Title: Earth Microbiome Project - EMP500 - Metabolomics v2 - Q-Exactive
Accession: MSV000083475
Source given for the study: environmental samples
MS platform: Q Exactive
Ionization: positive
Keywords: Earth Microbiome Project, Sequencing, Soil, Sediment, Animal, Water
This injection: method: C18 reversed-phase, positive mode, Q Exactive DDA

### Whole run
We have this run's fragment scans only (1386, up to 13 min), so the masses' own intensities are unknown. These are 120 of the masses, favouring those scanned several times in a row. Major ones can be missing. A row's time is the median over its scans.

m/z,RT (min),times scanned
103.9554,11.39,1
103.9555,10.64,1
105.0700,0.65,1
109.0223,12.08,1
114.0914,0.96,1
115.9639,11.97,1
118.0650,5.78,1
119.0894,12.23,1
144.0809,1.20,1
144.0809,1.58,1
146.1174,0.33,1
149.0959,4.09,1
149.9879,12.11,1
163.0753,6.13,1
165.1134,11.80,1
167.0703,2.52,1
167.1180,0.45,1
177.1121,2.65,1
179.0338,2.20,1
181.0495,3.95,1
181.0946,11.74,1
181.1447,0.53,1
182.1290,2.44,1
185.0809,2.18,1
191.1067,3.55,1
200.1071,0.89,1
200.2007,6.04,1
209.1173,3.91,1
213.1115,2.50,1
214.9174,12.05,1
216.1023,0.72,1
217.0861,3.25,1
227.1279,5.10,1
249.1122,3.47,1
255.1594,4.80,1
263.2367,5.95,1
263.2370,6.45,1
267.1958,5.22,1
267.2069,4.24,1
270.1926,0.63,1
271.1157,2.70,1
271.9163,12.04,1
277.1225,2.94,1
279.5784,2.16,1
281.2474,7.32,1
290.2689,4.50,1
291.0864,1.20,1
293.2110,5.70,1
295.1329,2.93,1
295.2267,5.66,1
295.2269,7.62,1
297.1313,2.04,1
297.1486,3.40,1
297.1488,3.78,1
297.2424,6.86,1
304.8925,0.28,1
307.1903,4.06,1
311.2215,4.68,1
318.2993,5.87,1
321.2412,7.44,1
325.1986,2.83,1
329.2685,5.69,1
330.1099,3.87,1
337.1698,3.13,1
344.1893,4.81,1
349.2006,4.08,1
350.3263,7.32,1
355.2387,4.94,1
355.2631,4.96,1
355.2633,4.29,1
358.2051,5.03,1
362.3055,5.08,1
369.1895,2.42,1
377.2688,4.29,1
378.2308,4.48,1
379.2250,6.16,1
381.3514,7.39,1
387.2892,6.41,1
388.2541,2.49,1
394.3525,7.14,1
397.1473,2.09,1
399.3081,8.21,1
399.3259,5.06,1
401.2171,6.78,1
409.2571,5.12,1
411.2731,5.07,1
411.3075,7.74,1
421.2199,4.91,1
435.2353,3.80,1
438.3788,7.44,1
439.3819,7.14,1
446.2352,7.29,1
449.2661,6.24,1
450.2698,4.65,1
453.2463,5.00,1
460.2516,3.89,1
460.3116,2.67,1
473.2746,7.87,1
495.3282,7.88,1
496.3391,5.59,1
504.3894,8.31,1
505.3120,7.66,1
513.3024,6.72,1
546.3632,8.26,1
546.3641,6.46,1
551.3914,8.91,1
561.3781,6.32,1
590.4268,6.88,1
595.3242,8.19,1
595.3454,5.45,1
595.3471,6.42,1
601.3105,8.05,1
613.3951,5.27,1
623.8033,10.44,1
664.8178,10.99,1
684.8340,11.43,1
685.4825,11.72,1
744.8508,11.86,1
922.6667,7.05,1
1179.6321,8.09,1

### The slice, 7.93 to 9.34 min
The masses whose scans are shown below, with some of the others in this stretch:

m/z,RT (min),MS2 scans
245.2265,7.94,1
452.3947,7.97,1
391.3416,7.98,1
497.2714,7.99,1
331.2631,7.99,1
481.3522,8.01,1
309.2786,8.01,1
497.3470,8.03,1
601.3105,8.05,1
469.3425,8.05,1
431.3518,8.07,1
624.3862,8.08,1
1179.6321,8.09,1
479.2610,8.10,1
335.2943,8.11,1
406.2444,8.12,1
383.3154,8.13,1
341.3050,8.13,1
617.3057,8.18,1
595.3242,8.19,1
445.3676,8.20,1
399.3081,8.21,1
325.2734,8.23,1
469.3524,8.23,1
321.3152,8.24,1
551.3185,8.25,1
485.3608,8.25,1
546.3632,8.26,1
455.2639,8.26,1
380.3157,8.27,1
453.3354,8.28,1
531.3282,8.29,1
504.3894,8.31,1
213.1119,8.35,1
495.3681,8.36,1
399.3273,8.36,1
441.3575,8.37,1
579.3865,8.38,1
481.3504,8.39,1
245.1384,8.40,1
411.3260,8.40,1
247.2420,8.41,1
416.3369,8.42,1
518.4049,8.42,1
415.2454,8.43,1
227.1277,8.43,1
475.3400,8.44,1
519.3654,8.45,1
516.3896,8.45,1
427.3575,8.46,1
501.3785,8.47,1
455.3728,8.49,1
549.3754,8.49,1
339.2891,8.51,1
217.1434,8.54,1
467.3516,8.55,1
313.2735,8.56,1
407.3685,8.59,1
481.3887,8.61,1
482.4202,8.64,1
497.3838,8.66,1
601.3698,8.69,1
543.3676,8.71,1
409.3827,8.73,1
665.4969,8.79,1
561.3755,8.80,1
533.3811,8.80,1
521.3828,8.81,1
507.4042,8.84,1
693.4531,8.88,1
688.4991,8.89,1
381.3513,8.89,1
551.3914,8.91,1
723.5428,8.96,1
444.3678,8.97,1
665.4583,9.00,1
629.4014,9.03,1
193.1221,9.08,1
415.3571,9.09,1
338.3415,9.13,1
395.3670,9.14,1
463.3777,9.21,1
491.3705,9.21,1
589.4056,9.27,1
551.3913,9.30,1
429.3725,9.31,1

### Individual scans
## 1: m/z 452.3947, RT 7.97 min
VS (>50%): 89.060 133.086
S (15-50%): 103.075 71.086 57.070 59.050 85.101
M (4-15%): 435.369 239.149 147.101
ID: [M+NH4]+ of C24H50O6; a weak lead is CCCCCCCCCCCCCCOCCOCCOCCOCCOCCO or something close to it. Estimated probability 0.52.
Fragment ions:
57.070: C4H9+
59.050: C3H7O+
71.086: C5H11+
85.101: C6H13+
103.075: C5H11O2+
147.101: C7H15O3+
239.149: C10H23O6+
435.369: C24H51O6+ loss of NH3

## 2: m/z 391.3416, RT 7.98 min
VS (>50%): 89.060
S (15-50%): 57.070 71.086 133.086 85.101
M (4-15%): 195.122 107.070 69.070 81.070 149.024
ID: [M+H]+ of C22H46O5; a weak lead is 2-[2-[2-(2-tetradecoxyethoxy)ethoxy]ethoxy]ethanol, CCCCCCCCCCCCCCOCCOCCOCCOCCO or something close to it. Estimated probability 0.65.
Fragment ions:
57.070: C4H9+
69.070: C5H9+
71.086: C5H11+
81.070: C6H9+
85.101: C6H13+
107.070: C4H11O3+
195.122: C8H19O5+

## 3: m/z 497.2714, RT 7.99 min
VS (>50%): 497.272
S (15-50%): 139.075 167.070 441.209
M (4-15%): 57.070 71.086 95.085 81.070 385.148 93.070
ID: Tentative composition C24H42NaO9+. Estimated probability 0.57.
Fragment ions:
57.070: C4H9+
71.086: C5H11+
81.070: C6H9+
93.070: C7H9+
95.085: C7H11+
139.075: C8H11O2+
167.070: C9H11O3+
385.148: C16H26NaO9+
441.209: C20H34NaO9+ loss of C4H8
497.272: C24H42NaO9+ precursor

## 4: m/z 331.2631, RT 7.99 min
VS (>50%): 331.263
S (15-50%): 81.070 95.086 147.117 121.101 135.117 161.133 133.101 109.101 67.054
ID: A weak lead: FA 22:4;O, C22H36O3, [M+H-H2O]+. Estimated probability 0.82.
Fragment ions:
67.054: C5H7+
81.070: C6H9+
95.086: C7H11+
109.101: C8H13+
121.101: C9H13+
133.101: C10H13+
135.117: C10H15+
147.117: C11H15+
161.133: C12H17+
331.263: C22H35O2+ precursor

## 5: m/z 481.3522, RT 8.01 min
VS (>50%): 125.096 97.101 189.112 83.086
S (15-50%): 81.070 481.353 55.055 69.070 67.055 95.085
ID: Tentative composition C28H49O6+. Estimated probability 0.81.
Fragment ions:
55.055: C4H7+
67.055: C5H7+
69.070: C5H9+
81.070: C6H9+
83.086: C6H11+
95.085: C7H11+
97.101: C7H13+
125.096: C8H13O+
189.112: C9H17O4+
481.353: C28H49O6+ precursor

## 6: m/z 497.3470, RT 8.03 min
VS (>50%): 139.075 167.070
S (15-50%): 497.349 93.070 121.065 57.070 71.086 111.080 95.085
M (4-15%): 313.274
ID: Tentative composition C28H49O7+. This scan alone may not settle the call. Estimated probability 0.89.
Fragment ions:
57.070: C4H9+
71.086: C5H11+
93.070: C7H9+
95.085: C7H11+
111.080: C7H11O+
121.065: C8H9O+
139.075: C8H11O2+
167.070: C9H11O3+
313.274: C19H37O3+
497.349: C28H49O7+ precursor

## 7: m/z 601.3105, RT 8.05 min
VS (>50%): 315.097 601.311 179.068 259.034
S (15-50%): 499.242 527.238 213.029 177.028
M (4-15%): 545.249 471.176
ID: C28H51NaO10P+; most likely C28H51O10P as [M+Na]+. No structure assigned. Estimated probability 0.82.
Fragment ions:
177.028: C4H11NaO4P+
179.068: C8H12NaO3+
213.029: C7H11NaO4P+
259.034: C8H13NaO6P+
315.097: C12H21NaO6P+
471.176: C20H33NaO9P+
499.242: C23H41NaO8P+
527.238: C24H41NaO9P+ loss of C4H10O
545.249: C24H43NaO10P+ loss of C4H8
601.311: C28H51NaO10P+ precursor

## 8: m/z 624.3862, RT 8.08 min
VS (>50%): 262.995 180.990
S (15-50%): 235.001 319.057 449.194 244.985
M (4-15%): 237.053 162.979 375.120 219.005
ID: Tentative composition C30H59NO10P+. Estimated probability 0.67.
Fragment ions:
162.979: C4H4O5P+
180.990: C4H6O6P+
219.005: C7H8O6P+
235.001: C7H8O7P+
237.053: C8H14O6P+
244.985: C8H6O7P+
262.995: C8H8O8P+
319.057: C12H16O8P+

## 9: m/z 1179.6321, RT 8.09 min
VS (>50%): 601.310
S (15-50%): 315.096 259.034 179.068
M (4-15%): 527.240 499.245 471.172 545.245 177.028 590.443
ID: Elutes with scan 7, and the two masses fit one molecule, C28H51O10P, as [M+Na]+ there and [2M+Na]+ here. So this ion is probably C56H102NaO20P2+.

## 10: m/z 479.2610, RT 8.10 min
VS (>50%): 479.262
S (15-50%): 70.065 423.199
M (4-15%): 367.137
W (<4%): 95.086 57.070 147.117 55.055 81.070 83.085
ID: Precursor loses C4H8 to 423.199. By mass alone: 147.117 C11H15+, 95.086 C7H11+, 83.085 C6H11+, 81.070 C6H9+, 70.065 C4H8N+. No formula scored well. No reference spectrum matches.

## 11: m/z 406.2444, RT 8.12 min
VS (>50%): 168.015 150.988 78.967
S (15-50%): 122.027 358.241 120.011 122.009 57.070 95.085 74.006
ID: [M+H]+ of C20H39NO3S2; a weak lead is 2-(hexadecanoylamino)-3-(methyldisulfanyl)propanoic acid, CCCCCCCCCCCCCCCC(=O)NC(CSSC)C(=O)O or something close to it. Estimated probability 0.68.
Fragment ions:
57.070: C4H9+
74.006: C2H4NS+
78.967: CH3S2+
95.085: C7H11+
120.011: C3H6NO2S+
122.009: C3H8NS2+
122.027: C3H8NO2S+
150.988: C4H7O2S2+
168.015: C4H10NO2S2+
358.241: C19H36NO3S+ loss of CH4S

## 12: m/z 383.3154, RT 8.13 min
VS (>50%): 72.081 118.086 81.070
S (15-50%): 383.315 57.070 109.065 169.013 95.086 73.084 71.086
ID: The ion is C23H43O4+. This scan alone may not settle the call. Estimated probability 0.94.
Fragment ions:
57.070: C4H9+
71.086: C5H11+
81.070: C6H9+
95.086: C7H11+
109.065: C7H9O+
383.315: C23H43O4+ precursor

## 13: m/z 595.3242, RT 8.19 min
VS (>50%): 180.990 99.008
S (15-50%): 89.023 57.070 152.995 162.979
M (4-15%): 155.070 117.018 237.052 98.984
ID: Tentative composition C28H52O11P+. Estimated probability 0.65.
Fragment ions:
57.070: C4H9+
89.023: C3H5O3+
98.984: H4O4P+
99.008: C4H3O3+
117.018: C4H5O4+
152.995: C3H6O5P+
155.070: C8H11O3+
162.979: C4H4O5P+
180.990: C4H6O6P+
237.052: C8H14O6P+

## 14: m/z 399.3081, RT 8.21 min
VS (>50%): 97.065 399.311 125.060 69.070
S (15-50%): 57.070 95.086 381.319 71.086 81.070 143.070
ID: Tentative composition C23H43O5+. Estimated probability 0.74.
Fragment ions:
57.070: C4H9+
69.070: C5H9+
71.086: C5H11+
81.070: C6H9+
95.086: C7H11+
97.065: C6H9O+
125.060: C7H9O2+
143.070: C7H11O3+
399.311: C23H43O5+ precursor

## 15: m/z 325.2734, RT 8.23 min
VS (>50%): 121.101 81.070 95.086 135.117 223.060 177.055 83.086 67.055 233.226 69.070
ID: C20H37O3+; most likely C20H36O3 as [M+H]+. No structure assigned. Estimated probability 0.93.
Fragment ions:
67.055: C5H7+
69.070: C5H9+
81.070: C6H9+
83.086: C6H11+
95.086: C7H11+
121.101: C9H13+
135.117: C10H15+
233.226: C17H29+ loss of C3H8O3

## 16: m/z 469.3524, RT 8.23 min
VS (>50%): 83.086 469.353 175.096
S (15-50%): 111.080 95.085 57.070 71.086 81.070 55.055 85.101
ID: Tentative composition C27H49O6+. Estimated probability 0.88.
Fragment ions:
55.055: C4H7+
57.070: C4H9+
71.086: C5H11+
81.070: C6H9+
83.086: C6H11+
85.101: C6H13+
95.085: C7H11+
111.080: C7H11O+
175.096: C8H15O4+
469.353: C27H49O6+ precursor

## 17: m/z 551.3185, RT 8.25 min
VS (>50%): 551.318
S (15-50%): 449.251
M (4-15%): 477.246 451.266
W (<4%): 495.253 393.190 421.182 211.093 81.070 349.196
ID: C28H48NaO9+; most likely C28H48O9 as [M+Na]+. No structure assigned. This ion alone may not settle the call. Estimated probability 0.82.
Fragment ions:
211.093: C9H16NaO4+
421.182: C20H30NaO8+
449.251: C23H38NaO7+
451.266: C23H40NaO7+
477.246: C24H38NaO8+ loss of C4H10O
551.318: C28H48NaO9+ precursor

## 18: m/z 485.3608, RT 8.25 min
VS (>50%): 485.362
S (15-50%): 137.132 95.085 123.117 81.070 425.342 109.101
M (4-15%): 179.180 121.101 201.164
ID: The ion is C31H49O4+. Estimated probability 1.00.
Fragment ions:
81.070: C6H9+
95.085: C7H11+
109.101: C8H13+
121.101: C9H13+
123.117: C9H15+
137.132: C10H17+
179.180: C13H23+
201.164: C15H21+
425.342: C29H45O2+ loss of C2H4O2
485.362: C31H49O4+ precursor

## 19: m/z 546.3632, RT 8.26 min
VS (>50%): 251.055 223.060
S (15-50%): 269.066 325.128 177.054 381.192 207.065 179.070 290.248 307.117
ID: Appears at about the same time as scan 17, and the two masses fit one molecule, C28H48O9, as [M+Na]+ there and [M+NH4]+ here. The ion is then C28H52NO9+.
Fragment ions:
177.054: C10H9O3+
179.070: C10H11O3+
207.065: C11H11O4+
223.060: C11H11O5+
251.055: C12H11O6+
269.066: C12H13O7+
290.248: C19H32NO+

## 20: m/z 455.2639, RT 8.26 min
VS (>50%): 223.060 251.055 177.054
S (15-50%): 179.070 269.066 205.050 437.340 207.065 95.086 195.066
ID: Tentative composition C24H39O8+. Estimated probability 0.50.
Fragment ions:
95.086: C7H11+
177.054: C10H9O3+
179.070: C10H11O3+
195.066: C10H11O4+
205.050: C11H9O4+
207.065: C11H11O4+
223.060: C11H11O5+
269.066: C12H13O7+

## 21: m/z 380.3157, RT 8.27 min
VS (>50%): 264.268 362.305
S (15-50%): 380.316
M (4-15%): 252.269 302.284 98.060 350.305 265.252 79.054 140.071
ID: A weak lead: Cer 23:2;O3, C23H43NO4, [M+H-H2O]+. Estimated probability 0.94.
Fragment ions:
79.054: C6H7+
98.060: C5H8NO+
140.071: C7H10NO2+
252.269: C17H34N+
264.268: C18H34N+
265.252: C18H33O+
302.284: C21H36N+ loss of C2H6O3
350.305: C22H40NO2+ loss of CH2O
362.305: C23H40NO2+ loss of H2O
380.316: C23H42NO3+ precursor

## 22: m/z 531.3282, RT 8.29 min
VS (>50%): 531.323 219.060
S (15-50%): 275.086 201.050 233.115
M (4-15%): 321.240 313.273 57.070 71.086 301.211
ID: By mass alone: 71.086 C5H11+, 57.070 C4H9+. No formula scored well. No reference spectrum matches.

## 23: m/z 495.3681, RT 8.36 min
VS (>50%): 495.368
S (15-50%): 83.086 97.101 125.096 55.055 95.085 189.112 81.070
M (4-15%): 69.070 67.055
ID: Tentative composition C29H51O6+. This ion alone may not settle the call. Estimated probability 0.80.
Fragment ions:
55.055: C4H7+
67.055: C5H7+
69.070: C5H9+
81.070: C6H9+
83.086: C6H11+
95.085: C7H11+
97.101: C7H13+
125.096: C8H13O+
189.112: C9H17O4+
495.368: C29H51O6+ precursor

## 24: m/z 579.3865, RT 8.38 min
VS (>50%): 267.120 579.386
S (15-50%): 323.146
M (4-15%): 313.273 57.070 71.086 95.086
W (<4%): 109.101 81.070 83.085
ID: Tentative composition C31H56NaO8+.
Fragment ions:
57.070: C4H9+
71.086: C5H11+
95.086: C7H11+
267.120: C12H20NaO5+
313.273: C19H37O3+
323.146: C15H24NaO6+
579.386: C31H56NaO8+ precursor

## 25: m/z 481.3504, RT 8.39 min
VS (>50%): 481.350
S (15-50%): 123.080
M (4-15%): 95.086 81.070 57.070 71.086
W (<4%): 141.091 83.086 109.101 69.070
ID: Tentative composition C28H49O6+. Possibly formed in the source. Estimated probability 0.55.
Fragment ions:
57.070: C4H9+
69.070: C5H9+
71.086: C5H11+
81.070: C6H9+
83.086: C6H11+
95.086: C7H11+
109.101: C8H13+
123.080: C8H11O+
141.091: C8H13O2+
481.350: C28H49O6+ precursor

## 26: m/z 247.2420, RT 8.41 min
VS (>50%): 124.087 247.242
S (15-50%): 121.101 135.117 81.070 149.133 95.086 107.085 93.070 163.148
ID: The ion is C18H31+. Estimated probability 1.00.
Ranked candidates:
octadeca-7,9,12-trien-6-ol, CCCCCC=CCC=CC=CC(O)CCCCC as [M+H-H2O]+ 16%
octadeca-9,12,15-trien-8-ol, CCC=CCC=CCC=CC(O)CCCCCCC as [M+H-H2O]+ 8%
octadeca-3,6,9,12-tetraene, CCC=CCC=CCC=CCC=CCCCCC as [M+H]+ 6%
none of these 70%
Fragment ions:
81.070: C6H9+
93.070: C7H9+
95.086: C7H11+
107.085: C8H11+
121.101: C9H13+
135.117: C10H15+
149.133: C11H17+ loss of C7H14
163.148: C12H19+ loss of C6H12
247.242: C18H31+ precursor

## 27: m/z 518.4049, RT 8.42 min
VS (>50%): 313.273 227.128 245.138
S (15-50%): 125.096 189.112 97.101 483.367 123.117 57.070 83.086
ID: Tentative composition C28H56NO7+.
Fragment ions:
57.070: C4H9+
83.086: C6H11+
97.101: C7H13+
123.117: C9H15+
125.096: C8H13O+
189.112: C9H17O4+
227.128: C12H19O4+
245.138: C12H21O5+
313.273: C19H37O3+
483.367: C28H51O6+ loss of H2O + NH3

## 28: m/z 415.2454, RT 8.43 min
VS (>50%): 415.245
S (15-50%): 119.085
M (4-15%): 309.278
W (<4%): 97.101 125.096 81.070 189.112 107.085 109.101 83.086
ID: Tentative composition C23H36NaO5+. This ion alone may not settle the call. Estimated probability 0.88.
Fragment ions:
81.070: C6H9+
83.086: C6H11+
97.101: C7H13+
107.085: C8H11+
109.101: C8H13+
119.085: C9H11+
125.096: C8H13O+
189.112: C9H17O4+
415.245: C23H36NaO5+ precursor

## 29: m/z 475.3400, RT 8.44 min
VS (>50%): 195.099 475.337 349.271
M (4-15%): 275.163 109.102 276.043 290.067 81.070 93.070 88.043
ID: By mass alone: 109.102 C8H13+. Tentative formulas, best first: C27H48NaO5+ 0.09. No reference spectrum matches.

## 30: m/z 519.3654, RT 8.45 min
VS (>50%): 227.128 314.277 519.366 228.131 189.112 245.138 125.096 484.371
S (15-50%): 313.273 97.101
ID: By mass alone: 125.096 C8H13O+, 97.101 C7H13+. No formula scored well. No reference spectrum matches.

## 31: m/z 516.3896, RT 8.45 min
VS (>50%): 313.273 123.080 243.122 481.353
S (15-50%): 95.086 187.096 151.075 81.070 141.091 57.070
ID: Tentative composition C28H54NO7+.
Fragment ions:
57.070: C4H9+
81.070: C6H9+
95.086: C7H11+
123.080: C8H11O+
141.091: C8H13O2+
151.075: C9H11O2+
187.096: C9H15O4+
243.122: C12H19O5+
313.273: C19H37O3+
481.353: C28H49O6+ loss of H2O + NH3

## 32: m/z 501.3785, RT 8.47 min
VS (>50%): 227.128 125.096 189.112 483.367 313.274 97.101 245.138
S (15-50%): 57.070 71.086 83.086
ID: Tentative composition C28H53O7+.
Fragment ions:
57.070: C4H9+
71.086: C5H11+
83.086: C6H11+
97.101: C7H13+
125.096: C8H13O+
189.112: C9H17O4+
227.128: C12H19O4+
245.138: C12H21O5+
313.274: C19H37O3+
483.367: C28H51O6+ loss of H2O

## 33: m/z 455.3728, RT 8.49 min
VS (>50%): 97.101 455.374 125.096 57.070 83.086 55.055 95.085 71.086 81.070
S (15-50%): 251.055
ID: Tentative composition C27H51O5+. Estimated probability 0.88. Likely class: Glycerolipids.
Fragment ions:
55.055: C4H7+
57.070: C4H9+
71.086: C5H11+
81.070: C6H9+
83.086: C6H11+
95.085: C7H11+
97.101: C7H13+
125.096: C8H13O+
455.374: C27H51O5+ precursor

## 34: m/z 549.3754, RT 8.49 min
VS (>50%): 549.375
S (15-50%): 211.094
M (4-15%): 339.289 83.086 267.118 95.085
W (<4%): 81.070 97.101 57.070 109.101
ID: Tentative composition C30H54NaO7+.
Fragment ions:
57.070: C4H9+
81.070: C6H9+
83.086: C6H11+
95.085: C7H11+
97.101: C7H13+
109.101: C8H13+
211.094: C9H16NaO4+
339.289: C21H39O3+
549.375: C30H54NaO7+ precursor

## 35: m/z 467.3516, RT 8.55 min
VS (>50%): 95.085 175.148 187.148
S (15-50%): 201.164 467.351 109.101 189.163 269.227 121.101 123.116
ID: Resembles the [M+H]+ spectrum of a known compound (CC(=CCCC(C)C1CCC2(C)C3=CCC4C(C)(C)C(=O)CCC4(C)C3CCC12C)C(=O)O, m/z 455.3520); the precursor differs by +C. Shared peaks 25, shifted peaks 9. That gives C31H46O3 ([M+H]+). Treat the relationship as a lead only.
Fragment ions:
95.085: C7H11+
109.101: C8H13+
121.101: C9H13+
123.116: C9H15+
175.148: C13H19+
187.148: C14H19+
189.163: C14H21+
201.164: C15H21+
467.351: C31H47O3+ precursor

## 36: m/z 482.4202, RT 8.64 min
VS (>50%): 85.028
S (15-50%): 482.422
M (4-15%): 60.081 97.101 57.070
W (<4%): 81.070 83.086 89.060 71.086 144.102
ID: The ion is C29H56NO4+. Estimated probability 1.00.
Fragment ions:
57.070: C4H9+
60.081: C3H10N+
85.028: C4H5O2+
97.101: C7H13+
482.422: C29H56NO4+ precursor

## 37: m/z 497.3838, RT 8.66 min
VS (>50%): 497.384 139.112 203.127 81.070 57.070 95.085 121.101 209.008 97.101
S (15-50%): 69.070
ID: Formula only (level 4): C29H52O6, [M+H]+.
Fragment ions:
57.070: C4H9+
69.070: C5H9+
81.070: C6H9+
95.085: C7H11+
97.101: C7H13+
121.101: C9H13+
139.112: C9H15O+
203.127: C10H19O4+
497.384: C29H53O6+ precursor

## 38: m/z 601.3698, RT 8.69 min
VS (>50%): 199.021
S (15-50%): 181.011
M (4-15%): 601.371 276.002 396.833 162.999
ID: Tentative composition C33H54NaO8+. This scan alone may not settle the call. Estimated probability 0.83.
Fragment ions:
162.999: C6H4NaO4+
181.011: C6H6NaO5+
199.021: C6H8NaO6+
601.371: C33H54NaO8+ precursor

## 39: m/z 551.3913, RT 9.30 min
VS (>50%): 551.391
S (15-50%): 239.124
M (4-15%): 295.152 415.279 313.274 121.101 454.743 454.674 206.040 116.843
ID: By mass alone: 121.101 C9H13+. No formula scored well. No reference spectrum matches.

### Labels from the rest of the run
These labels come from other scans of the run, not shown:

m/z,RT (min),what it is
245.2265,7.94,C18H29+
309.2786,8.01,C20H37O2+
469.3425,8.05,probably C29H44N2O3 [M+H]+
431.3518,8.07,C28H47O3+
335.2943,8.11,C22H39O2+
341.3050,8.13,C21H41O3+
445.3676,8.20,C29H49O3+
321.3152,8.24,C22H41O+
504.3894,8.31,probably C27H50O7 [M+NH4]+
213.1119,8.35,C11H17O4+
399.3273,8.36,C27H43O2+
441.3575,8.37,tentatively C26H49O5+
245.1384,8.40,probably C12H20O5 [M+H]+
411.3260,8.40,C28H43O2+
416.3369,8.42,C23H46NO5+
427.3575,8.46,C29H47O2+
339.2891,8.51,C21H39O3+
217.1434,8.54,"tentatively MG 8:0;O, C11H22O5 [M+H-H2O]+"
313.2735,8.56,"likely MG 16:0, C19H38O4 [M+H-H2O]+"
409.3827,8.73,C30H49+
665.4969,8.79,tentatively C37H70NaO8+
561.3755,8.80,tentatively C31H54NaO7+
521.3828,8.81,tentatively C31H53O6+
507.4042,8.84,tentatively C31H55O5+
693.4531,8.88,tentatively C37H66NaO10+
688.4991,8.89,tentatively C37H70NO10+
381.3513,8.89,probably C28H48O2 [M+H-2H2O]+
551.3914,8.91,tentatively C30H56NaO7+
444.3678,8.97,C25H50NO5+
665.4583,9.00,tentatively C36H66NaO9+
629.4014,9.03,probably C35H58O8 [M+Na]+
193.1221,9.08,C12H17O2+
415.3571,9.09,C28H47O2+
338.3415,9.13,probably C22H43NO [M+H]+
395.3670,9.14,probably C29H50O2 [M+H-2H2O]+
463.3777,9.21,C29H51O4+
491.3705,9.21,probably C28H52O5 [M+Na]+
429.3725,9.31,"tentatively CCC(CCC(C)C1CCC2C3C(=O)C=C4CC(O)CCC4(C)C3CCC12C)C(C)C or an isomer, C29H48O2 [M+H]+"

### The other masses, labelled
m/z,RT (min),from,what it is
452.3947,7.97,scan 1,"tentatively CCCCCCCCCCCCCCOCCOCCOCCOCCOCCO or an isomer, C24H50O6 [M+NH4]+, usually a lab contaminant"
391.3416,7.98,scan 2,"tentatively 2-[2-[2-(2-tetradecoxyethoxy)ethoxy]ethoxy]ethanol or an isomer, C22H46O5 [M+H]+, usually a lab contaminant"
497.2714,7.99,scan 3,tentatively C24H42NaO9+
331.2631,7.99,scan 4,"tentatively FA 22:4;O, C22H36O3 [M+H-H2O]+"
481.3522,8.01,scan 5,tentatively C28H49O6+
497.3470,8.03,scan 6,tentatively C28H49O7+
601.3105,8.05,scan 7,probably C28H51O10P [M+Na]+
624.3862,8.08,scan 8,tentatively C30H59NO10P+
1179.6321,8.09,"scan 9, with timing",probably [2M+Na]+ of the molecule that gives 601.3105 (C28H51O10P)
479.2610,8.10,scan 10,no label
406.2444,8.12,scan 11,"tentatively 2-(hexadecanoylamino)-3-(methyldisulfanyl)propanoic acid or an isomer, C20H39NO3S2 [M+H]+"
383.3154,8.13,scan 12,probably C23H43O4+
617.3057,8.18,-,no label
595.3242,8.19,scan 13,tentatively C28H52O11P+
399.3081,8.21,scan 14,tentatively C23H43O5+
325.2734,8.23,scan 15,probably C20H36O3 [M+H]+
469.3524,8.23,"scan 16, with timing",probably [M+H-H2O]+ of the molecule that gives 504.3894 (C27H50O7)
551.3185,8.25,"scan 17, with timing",probably [M+Na]+ of the molecule that gives 546.3632 (C28H48O9)
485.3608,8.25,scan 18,C31H49O4+
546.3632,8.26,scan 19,probably C28H48O9 [M+NH4]+
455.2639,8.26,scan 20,tentatively C24H39O8+
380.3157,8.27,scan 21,"tentatively Cer 23:2;O3, C23H43NO4 [M+H-H2O]+"
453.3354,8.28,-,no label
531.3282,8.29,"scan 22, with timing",probably [M+2Na-H]+ of the molecule that gives 504.3894 (C27H50O7)
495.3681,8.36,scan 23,tentatively C29H51O6+
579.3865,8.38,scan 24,tentatively C31H56NaO8+
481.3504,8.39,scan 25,tentatively C28H49O6+
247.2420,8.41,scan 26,C18H31+
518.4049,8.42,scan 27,tentatively C28H56NO7+
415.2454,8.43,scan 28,tentatively C23H36NaO5+
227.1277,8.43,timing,probably [M+H-H2O]+ of the molecule that gives 245.1384 (C12H20O5)
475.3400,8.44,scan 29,no label
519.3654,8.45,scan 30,no label
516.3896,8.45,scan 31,tentatively C28H54NO7+
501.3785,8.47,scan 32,tentatively C28H53O7+
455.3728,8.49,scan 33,tentatively C27H51O5+
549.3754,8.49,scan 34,tentatively C30H54NaO7+
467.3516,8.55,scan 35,probably C31H46O3 [M+H]+
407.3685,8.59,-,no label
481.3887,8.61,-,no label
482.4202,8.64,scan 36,C29H56NO4+
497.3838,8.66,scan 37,probably C29H52O6 [M+H]+
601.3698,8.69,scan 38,tentatively C33H54NaO8+
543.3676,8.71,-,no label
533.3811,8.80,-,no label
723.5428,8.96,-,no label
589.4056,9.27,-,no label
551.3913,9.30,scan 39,no label

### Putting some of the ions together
- At 8.05 min, 2 masses probably come from one molecule, C28H51O10P: 601.3105 [M+Na]+ and 1179.6321 [2M+Na]+.
- At 8.26 min, 2 masses probably come from one molecule, C28H48O9: 546.3632 [M+NH4]+ and 551.3185 [M+Na]+.
- At 8.31 min, 3 masses probably come from one molecule, C27H50O7: 504.3894 [M+NH4]+, 469.3524 [M+H-H2O]+ and 531.3282 [M+2Na-H]+.
- At 8.40 min, 2 masses probably come from one molecule, C12H20O5: 245.1384 [M+H]+ and 227.1277 [M+H-H2O]+.